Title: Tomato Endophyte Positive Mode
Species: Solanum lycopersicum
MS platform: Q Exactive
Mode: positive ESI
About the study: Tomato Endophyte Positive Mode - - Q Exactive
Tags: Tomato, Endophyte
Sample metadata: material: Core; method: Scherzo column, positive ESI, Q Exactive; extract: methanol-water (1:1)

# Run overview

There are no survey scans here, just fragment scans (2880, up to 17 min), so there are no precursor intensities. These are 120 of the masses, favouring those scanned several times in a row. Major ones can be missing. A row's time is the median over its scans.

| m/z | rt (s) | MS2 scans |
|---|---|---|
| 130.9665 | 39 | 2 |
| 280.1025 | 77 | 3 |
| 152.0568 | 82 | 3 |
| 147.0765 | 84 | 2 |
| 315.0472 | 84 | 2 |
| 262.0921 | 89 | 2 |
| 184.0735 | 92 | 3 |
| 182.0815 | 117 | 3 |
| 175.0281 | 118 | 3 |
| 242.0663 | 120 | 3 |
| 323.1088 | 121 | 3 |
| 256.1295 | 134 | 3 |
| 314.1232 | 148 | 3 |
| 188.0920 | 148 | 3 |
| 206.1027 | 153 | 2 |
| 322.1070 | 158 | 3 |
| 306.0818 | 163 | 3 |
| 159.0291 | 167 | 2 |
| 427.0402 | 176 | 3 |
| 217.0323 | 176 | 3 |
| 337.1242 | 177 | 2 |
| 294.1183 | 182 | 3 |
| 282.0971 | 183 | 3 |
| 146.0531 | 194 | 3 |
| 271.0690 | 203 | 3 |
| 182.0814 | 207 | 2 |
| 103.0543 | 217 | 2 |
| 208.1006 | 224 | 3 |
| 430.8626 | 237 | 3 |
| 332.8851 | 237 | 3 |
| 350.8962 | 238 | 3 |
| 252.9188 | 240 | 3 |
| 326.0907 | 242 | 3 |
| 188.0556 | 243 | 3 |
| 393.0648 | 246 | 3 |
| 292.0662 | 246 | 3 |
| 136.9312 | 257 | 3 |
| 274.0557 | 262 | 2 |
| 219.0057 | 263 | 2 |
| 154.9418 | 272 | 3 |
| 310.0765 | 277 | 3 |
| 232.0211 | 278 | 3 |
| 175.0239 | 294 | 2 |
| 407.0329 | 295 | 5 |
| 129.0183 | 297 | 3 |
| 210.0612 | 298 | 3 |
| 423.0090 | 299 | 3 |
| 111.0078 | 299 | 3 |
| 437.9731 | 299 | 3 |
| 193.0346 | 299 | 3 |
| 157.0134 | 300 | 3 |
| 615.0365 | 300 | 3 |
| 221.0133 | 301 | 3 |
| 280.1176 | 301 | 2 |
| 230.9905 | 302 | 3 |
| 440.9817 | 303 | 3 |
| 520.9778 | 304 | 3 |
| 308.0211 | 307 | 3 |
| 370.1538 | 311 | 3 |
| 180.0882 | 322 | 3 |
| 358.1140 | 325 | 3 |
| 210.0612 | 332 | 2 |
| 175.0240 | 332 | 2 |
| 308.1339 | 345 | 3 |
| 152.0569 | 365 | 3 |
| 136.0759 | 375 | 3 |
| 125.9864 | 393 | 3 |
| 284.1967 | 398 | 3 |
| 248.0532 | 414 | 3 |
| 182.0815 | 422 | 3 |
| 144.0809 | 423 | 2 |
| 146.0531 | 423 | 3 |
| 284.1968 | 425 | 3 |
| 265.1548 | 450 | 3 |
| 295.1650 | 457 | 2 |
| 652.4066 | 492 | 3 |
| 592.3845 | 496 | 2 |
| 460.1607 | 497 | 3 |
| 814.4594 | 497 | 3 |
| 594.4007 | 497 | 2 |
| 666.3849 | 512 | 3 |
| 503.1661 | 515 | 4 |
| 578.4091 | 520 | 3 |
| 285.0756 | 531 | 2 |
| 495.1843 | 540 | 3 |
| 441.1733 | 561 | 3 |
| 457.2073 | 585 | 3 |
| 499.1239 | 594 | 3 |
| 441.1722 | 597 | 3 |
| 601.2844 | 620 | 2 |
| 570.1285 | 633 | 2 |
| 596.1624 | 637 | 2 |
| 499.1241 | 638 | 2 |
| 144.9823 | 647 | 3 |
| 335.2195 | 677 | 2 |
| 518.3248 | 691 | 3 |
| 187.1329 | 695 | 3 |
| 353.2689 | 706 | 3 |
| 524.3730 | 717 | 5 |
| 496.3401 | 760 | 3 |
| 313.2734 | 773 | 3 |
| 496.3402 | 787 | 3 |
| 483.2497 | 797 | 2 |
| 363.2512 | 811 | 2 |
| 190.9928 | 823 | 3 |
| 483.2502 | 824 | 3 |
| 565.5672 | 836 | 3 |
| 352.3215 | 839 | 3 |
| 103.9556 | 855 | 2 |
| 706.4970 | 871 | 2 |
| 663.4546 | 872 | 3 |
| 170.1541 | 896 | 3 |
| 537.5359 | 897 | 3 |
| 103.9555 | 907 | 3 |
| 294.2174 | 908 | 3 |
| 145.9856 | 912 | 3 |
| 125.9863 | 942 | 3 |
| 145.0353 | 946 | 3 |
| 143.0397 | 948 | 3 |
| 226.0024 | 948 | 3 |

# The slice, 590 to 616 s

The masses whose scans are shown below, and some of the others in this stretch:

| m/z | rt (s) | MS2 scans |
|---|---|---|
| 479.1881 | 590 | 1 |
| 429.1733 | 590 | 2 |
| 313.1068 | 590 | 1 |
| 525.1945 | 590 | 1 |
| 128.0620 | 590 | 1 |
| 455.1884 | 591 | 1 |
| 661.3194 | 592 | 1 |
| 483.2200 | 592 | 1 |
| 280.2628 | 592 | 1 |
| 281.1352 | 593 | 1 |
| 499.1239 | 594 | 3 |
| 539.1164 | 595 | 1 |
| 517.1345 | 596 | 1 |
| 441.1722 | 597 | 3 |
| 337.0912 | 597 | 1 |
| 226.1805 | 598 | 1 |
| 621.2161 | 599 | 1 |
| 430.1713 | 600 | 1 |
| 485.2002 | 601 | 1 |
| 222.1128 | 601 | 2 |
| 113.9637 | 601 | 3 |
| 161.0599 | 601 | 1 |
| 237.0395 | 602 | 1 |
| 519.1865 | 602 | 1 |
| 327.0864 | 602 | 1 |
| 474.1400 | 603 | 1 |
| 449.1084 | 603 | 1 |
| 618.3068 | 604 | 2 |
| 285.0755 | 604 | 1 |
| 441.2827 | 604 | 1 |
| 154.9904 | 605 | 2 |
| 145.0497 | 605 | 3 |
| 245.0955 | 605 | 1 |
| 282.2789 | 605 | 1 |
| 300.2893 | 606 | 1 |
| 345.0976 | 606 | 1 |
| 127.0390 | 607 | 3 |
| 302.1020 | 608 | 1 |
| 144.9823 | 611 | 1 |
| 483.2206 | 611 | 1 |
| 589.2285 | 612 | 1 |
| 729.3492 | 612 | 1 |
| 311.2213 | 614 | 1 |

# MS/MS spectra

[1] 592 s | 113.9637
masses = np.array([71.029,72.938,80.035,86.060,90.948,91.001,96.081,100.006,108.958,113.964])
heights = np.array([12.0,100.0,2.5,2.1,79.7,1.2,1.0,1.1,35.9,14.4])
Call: Reads as iron adduct ion (FeC2H4NO+). Confidence 0.97.

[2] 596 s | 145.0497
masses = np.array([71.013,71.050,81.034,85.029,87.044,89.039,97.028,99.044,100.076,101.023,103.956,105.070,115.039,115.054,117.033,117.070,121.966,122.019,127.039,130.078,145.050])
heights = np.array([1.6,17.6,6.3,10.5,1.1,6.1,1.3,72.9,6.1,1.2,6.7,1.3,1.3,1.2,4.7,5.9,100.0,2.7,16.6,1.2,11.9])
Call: Ion formula C6H9O4+; adduct and structure open. Confidence 1.00.
Fragment ions: 71.050 C4H7O+ loss of C2H2O3; 81.034 C5H5O+ loss of CH2O2 + H2O; 85.029 C4H5O2+ loss of C2H4O2; 99.044 C5H7O2+ loss of CH2O2; 127.039 C6H7O3+ loss of H2O; 145.050 precursor

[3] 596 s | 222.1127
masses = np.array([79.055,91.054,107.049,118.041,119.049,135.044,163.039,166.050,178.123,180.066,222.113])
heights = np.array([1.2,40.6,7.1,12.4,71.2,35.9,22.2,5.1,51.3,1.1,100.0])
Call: Ion formula C12H16NO3+; adduct and structure open. Confidence 1.00.
Fragment ions: 91.054 C7H7+; 107.049 C7H7O+; 118.041 C8H6O+•; 119.049 C8H7O+; 135.044 C8H7O2+ loss of C4H9NO; 163.039 C9H7O3+ loss of C3H9N; 166.050 C8H8NO3+ loss of C4H8; 178.123 C11H16NO+ loss of CO2; 222.113 precursor

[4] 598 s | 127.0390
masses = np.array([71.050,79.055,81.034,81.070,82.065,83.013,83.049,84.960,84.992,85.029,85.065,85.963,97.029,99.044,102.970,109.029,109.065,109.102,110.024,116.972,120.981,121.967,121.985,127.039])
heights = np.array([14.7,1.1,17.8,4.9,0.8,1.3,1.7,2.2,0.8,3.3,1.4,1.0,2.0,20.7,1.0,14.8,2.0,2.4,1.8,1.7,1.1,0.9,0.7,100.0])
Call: Ion formula C6H7O3+; adduct and structure open. Confidence 1.00.
Fragment ions: 71.050 C4H7O+ loss of C2O2; 81.034 C5H5O+ loss of CH2O2; 83.013 C4H3O2+ loss of C2H4O; 83.049 C5H7O+ loss of CO2; 85.029 C4H5O2+ loss of C2H2O; 97.029 C5H5O2+ loss of CH2O; 99.044 C5H7O2+ loss of CO; 109.029 C6H5O2+ loss of H2O; 127.039 precursor

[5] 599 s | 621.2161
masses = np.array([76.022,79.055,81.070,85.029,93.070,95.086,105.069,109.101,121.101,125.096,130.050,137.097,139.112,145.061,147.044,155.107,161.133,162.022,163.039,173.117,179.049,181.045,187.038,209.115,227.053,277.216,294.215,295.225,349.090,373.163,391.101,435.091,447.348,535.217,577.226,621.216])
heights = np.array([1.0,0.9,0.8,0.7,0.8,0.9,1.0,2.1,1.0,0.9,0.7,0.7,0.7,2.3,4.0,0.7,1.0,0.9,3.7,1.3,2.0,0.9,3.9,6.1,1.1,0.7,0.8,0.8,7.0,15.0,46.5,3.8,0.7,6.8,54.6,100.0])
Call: Ion C28H38NaO14+, likely [M+Na]+ of C28H38O14; structure open. Confidence 0.99.
Fragment ions: 147.044 C9H7O2+; 163.039 C9H7O3+; 187.038 C9H8NaO3+; 209.115 C10H18NaO3+; 349.090 C15H18NaO8+; 373.163 C19H26NaO6+; 391.101 C17H20NaO9+; 535.217 C25H36NaO11+ loss of C3H2O3; 577.226 C27H38NaO12+ loss of CO2; 621.216 precursor

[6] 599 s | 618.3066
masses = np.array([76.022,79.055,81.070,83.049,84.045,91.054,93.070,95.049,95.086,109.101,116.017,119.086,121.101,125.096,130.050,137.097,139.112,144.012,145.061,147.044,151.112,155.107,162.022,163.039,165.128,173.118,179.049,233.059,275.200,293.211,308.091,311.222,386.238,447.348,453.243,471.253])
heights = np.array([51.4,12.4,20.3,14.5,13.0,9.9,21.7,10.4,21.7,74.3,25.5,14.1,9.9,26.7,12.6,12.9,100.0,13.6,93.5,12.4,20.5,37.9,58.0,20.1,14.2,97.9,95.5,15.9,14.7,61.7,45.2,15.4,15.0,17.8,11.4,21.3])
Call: Best ion formula, uncertain: C28H48N3O10S+. Confidence 0.76.
Fragment ions: 76.022 C2H6NS+; 79.055 C6H7+; 81.070 C6H9+; 83.049 C5H7O+; 84.045 C4H6NO+; 91.054 C7H7+; 93.070 C7H9+; 95.049 C6H7O+; 95.086 C7H11+; 109.101 C8H13+; 116.017 C4H6NOS+; 119.086 C9H11+; 121.101 C9H13+; 125.096 C8H13O+; 130.050 C5H8NO3+; 137.097 C9H13O+; 139.112 C9H15O+; 144.012 C5H6NO2S+; 145.061 C5H9N2O3+; 147.044 C9H7O2+; 151.112 C10H15O+; 155.107 C9H15O2+; 162.022 C5H8NO3S+; 163.039 C9H7O3+; 165.128 C11H17O+; 173.118 C9H17O3+; 275.200 C18H27O2+; 293.211 C18H29O3+; 311.222 C18H31O4+; 447.348 C26H45N3O3+•; 471.253 C23H39N2O6S+

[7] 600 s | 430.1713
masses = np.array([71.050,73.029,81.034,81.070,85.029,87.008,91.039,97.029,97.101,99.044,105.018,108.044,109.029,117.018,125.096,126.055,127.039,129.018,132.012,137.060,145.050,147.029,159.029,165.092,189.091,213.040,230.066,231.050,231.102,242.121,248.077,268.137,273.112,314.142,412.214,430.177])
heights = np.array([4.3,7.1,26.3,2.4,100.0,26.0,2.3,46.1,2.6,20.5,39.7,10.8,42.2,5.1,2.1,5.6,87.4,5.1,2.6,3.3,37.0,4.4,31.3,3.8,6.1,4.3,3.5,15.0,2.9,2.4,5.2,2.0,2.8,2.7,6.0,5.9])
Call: Ion C19H28NO10+, likely [M+NH4]+ of C19H24O10; structure open. Confidence 0.97.
Fragment ions: 71.050 C4H7O+; 73.029 C3H5O2+; 81.034 C5H5O+; 85.029 C4H5O2+; 87.008 C3H3O3+; 97.029 C5H5O2+; 99.044 C5H7O2+; 105.018 C3H5O4+; 109.029 C6H5O2+; 117.018 C4H5O4+; 127.039 C6H7O3+; 129.018 C5H5O4+; 145.050 C6H9O4+; 147.029 C5H7O5+; 159.029 C6H7O5+; 189.091 C12H13O2+; 213.040 C9H9O6+; 231.050 C9H11O7+; 248.077 C9H14NO7+
Structure candidates for C19H24O10 [M+NH4]+, most likely first: C=CCc1ccc(OC2OC(COC(=O)CC(=O)O)C(O)C(O)C2O)c(OC)c1 0.26; none of these 0.74

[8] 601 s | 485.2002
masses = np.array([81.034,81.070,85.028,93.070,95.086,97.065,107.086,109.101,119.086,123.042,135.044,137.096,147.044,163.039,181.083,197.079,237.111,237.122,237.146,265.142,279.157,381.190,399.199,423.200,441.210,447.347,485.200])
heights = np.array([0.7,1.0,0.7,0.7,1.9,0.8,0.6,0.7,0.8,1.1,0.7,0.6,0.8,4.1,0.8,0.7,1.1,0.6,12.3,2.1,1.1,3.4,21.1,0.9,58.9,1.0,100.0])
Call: Ion C21H34NaO11+, likely [M+Na]+ of C21H34O11; structure open. Confidence 0.96.
Fragment ions: 163.039 C9H7O3+; 237.146 C12H22NaO3+; 399.199 C18H32NaO8+ loss of C3H2O3; 441.210 C20H34NaO9+ loss of CO2; 485.200 precursor

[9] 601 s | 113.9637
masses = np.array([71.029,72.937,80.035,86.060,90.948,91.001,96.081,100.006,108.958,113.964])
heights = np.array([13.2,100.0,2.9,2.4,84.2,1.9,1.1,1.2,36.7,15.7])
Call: Reads as iron adduct ion (FeC2H4NO+). Confidence 0.97.

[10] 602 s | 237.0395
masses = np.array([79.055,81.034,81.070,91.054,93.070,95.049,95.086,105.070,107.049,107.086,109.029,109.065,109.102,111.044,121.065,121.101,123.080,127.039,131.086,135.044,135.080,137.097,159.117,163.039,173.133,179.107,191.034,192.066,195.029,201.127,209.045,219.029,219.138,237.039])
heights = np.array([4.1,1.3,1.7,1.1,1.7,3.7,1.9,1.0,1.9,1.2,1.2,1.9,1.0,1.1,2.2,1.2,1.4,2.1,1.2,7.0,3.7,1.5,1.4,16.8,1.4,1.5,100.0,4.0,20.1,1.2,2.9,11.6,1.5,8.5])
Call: Ion C11H9O6+, likely [M+H]+ of C11H8O6; structure open. Confidence 0.81.
Fragment ions: 135.044 C8H7O2+; 163.039 C9H7O3+ loss of C2H2O3; 191.034 C10H7O4+ loss of CH2O2; 195.029 C9H7O5+ loss of C2H2O; 219.029 C11H7O5+ loss of H2O; 237.039 precursor

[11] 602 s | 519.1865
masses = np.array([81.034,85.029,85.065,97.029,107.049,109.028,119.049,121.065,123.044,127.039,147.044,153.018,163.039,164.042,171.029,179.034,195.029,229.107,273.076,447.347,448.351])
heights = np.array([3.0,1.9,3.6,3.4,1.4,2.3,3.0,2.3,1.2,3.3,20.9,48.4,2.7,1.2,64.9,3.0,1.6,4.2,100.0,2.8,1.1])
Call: Ion formula C26H31O11+; adduct and structure open. Confidence 1.00. Class: Flavonoids.
Fragment ions: 147.044 C9H7O2+; 153.018 C7H5O4+; 171.029 C7H7O5+; 229.107 C11H17O5+; 273.076 C15H13O5+

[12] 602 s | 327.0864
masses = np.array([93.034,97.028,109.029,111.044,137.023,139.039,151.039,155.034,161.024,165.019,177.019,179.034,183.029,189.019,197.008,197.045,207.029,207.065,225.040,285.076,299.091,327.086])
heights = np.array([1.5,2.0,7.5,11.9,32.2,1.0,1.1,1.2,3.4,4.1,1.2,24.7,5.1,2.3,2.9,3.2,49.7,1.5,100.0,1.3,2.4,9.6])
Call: Ion formula C18H15O6+; adduct and structure open. Confidence 0.99.
Fragment ions: 109.029 C6H5O2+; 111.044 C6H7O2+; 137.023 C7H5O3+; 165.019 C8H5O4+; 179.034 C9H7O4+; 183.029 C8H7O5+; 207.029 C10H7O5+; 225.040 C10H9O6+; 327.086 precursor

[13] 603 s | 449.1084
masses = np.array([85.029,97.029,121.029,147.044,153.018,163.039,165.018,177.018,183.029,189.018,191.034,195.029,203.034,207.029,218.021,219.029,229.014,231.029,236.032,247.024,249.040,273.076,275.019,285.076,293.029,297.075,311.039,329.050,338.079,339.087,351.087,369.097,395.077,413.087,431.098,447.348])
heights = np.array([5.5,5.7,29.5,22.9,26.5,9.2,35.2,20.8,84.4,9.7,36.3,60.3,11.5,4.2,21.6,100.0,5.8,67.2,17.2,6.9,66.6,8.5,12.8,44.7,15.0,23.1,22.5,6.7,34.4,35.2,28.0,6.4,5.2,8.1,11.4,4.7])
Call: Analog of Hemiphloin (O=C1CC(c2ccc(O)cc2)Oc2cc(O)c(C3OC(CO)C(O)C(O)C3O)c(O)c21); mass difference +13.9793, +O -H2. Ion C21H21O11+, neutral C21H20O11. The link is tentative.
Fragment ions: 85.029 C4H5O2+; 97.029 C5H5O2+; 121.029 C7H5O2+; 147.044 C9H7O2+; 153.018 C7H5O4+; 163.039 C9H7O3+; 165.018 C8H5O4+; 177.018 C9H5O4+; 183.029 C8H7O5+; 191.034 C10H7O4+; 195.029 C9H7O5+; 207.029 C10H7O5+; 219.029 C11H7O5+; 231.029 C12H7O5+; 249.040 C12H9O6+; 273.076 C15H13O5+; 275.019 C13H7O7+; 285.076 C16H13O5+; 293.029 C13H9O8+; 297.075 C17H13O5+; 339.087 C19H15O6+; 351.087 C20H15O6+; 369.097 C20H17O7+ loss of CH4O4; 395.077 C21H15O8+ loss of 3 H2O; 413.087 C21H17O9+ loss of 2 H2O; 431.098 C21H19O10+ loss of H2O

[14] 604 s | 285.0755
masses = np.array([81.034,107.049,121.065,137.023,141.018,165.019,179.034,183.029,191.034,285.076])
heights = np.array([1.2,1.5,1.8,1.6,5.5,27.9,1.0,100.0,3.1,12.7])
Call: Ion formula C16H13O5+; adduct and structure open. Confidence 1.00.
Fragment ions: 141.018 C6H5O4+; 165.019 C8H5O4+; 183.029 C8H7O5+; 285.076 precursor

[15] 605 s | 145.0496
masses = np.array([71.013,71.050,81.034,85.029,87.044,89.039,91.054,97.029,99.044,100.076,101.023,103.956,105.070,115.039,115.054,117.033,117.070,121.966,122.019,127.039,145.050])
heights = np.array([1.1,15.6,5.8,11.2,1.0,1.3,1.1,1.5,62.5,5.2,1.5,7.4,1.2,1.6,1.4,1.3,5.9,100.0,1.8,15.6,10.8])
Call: Ion formula C6H9O4+; adduct and structure open. Confidence 1.00.
Fragment ions: 71.050 C4H7O+ loss of C2H2O3; 81.034 C5H5O+ loss of CH2O2 + H2O; 85.029 C4H5O2+ loss of C2H4O2; 99.044 C5H7O2+ loss of CH2O2; 127.039 C6H7O3+ loss of H2O; 145.050 precursor

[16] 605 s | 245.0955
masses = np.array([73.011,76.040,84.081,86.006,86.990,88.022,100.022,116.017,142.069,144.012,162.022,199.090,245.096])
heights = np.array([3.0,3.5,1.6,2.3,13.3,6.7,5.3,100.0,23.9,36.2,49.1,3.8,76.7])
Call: Ion C10H17N2O3S+, likely [M+H]+ of C10H16N2O3S; structure open. Confidence 0.87.
Fragment ions: 86.990 C3H3OS+; 88.022 C3H6NS+; 100.022 C4H6NS+; 116.017 C4H6NOS+; 142.069 C7H12NS+; 144.012 C5H6NO2S+; 162.022 C5H8NO3S+ loss of C5H9N; 245.096 precursor

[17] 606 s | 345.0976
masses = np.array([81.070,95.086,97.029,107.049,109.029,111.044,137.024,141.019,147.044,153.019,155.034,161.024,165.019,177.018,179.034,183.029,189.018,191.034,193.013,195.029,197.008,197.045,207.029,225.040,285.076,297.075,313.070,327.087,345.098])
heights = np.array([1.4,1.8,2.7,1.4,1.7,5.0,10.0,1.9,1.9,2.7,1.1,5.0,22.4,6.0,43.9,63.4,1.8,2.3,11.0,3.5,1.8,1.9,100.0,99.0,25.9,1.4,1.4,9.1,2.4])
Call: Ion formula C18H17O7+; adduct and structure open. Confidence 0.99.
Fragment ions: 111.044 C6H7O2+; 137.024 C7H5O3+; 161.024 C9H5O3+; 165.019 C8H5O4+; 177.018 C9H5O4+; 179.034 C9H7O4+; 183.029 C8H7O5+; 193.013 C9H5O5+; 207.029 C10H7O5+; 225.040 C10H9O6+; 285.076 C16H13O5+ loss of C2H4O2; 327.087 C18H15O6+ loss of H2O; 345.098 precursor

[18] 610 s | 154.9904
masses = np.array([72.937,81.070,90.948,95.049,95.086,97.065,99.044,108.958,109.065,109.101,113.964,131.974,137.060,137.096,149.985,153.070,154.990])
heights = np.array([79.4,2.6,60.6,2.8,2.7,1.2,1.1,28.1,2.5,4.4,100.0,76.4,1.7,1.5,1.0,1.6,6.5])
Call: Reads as inorganic or metal-containing ion. Confidence 0.80.

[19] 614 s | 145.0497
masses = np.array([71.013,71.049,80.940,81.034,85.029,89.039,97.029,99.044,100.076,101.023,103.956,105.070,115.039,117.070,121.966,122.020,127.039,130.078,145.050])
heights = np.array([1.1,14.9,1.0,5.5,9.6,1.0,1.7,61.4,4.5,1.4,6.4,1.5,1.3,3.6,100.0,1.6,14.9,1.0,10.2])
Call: Ion formula C6H9O4+; adduct and structure open.

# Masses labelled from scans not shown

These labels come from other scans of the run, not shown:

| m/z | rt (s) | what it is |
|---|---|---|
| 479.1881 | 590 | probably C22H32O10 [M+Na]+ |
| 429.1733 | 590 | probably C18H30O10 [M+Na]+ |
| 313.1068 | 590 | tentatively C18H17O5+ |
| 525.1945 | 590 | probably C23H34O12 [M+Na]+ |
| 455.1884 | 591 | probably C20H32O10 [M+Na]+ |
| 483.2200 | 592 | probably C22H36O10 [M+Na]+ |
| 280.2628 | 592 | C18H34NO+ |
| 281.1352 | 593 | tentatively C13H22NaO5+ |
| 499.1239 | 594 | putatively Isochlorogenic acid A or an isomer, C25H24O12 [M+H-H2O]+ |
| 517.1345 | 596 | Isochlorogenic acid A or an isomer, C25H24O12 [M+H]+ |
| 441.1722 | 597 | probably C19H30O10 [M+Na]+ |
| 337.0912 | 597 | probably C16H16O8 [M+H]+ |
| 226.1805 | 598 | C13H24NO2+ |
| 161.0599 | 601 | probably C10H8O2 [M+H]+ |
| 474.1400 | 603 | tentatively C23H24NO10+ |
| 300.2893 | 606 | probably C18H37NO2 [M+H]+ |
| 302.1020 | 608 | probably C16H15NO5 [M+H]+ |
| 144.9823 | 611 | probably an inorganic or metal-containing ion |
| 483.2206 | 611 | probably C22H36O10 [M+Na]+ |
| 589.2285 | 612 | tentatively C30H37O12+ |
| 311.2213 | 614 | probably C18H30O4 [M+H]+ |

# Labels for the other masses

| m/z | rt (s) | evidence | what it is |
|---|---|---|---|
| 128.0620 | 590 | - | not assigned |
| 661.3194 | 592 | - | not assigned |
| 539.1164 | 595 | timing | probably [M+Na]+ of the molecule that gives 517.1345 (Isochlorogenic acid A or an isomer) |
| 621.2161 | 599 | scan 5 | probably C28H38O14 [M+Na]+ |
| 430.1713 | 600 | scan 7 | probably C19H24O10 [M+NH4]+ |
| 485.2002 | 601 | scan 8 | probably C21H34O11 [M+Na]+ |
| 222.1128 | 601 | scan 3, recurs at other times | C12H16NO3+ (perhaps background, or a peak's tail) |
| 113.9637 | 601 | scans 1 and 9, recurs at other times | probably an iron adduct ion (perhaps background, or a peak's tail) |
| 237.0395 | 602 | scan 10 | probably C11H8O6 [M+H]+ |
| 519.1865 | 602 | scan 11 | C26H31O11+ |
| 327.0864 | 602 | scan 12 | C18H15O6+ |
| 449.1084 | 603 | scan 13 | C21H21O11+ |
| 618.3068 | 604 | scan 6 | tentatively C28H48N3O10S+ |
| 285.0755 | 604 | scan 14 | C16H13O5+ |
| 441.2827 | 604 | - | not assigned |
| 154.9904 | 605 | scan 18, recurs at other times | probably an inorganic or metal-containing ion (perhaps background, or a peak's tail) |
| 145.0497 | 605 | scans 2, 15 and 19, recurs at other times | C6H9O4+ (perhaps background, or a peak's tail) |
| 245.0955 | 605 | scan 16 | probably C10H16N2O3S [M+H]+ |
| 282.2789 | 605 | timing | probably [M+H-H2O]+ of the molecule that gives 300.2893 (C18H37NO2) |
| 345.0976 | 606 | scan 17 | C18H17O7+ |
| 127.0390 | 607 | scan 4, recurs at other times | C6H7O3+ (perhaps background, or a peak's tail) |
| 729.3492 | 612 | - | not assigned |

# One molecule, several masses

- At 596 s, 2 masses probably come from one molecule, Isochlorogenic acid A or an isomer (C25H24O12): 517.1345 [M+H]+ and 539.1164 [M+Na]+.
- At 606 s, 2 masses probably come from one molecule, C18H37NO2: 300.2893 [M+H]+ and 282.2789 [M+H-H2O]+.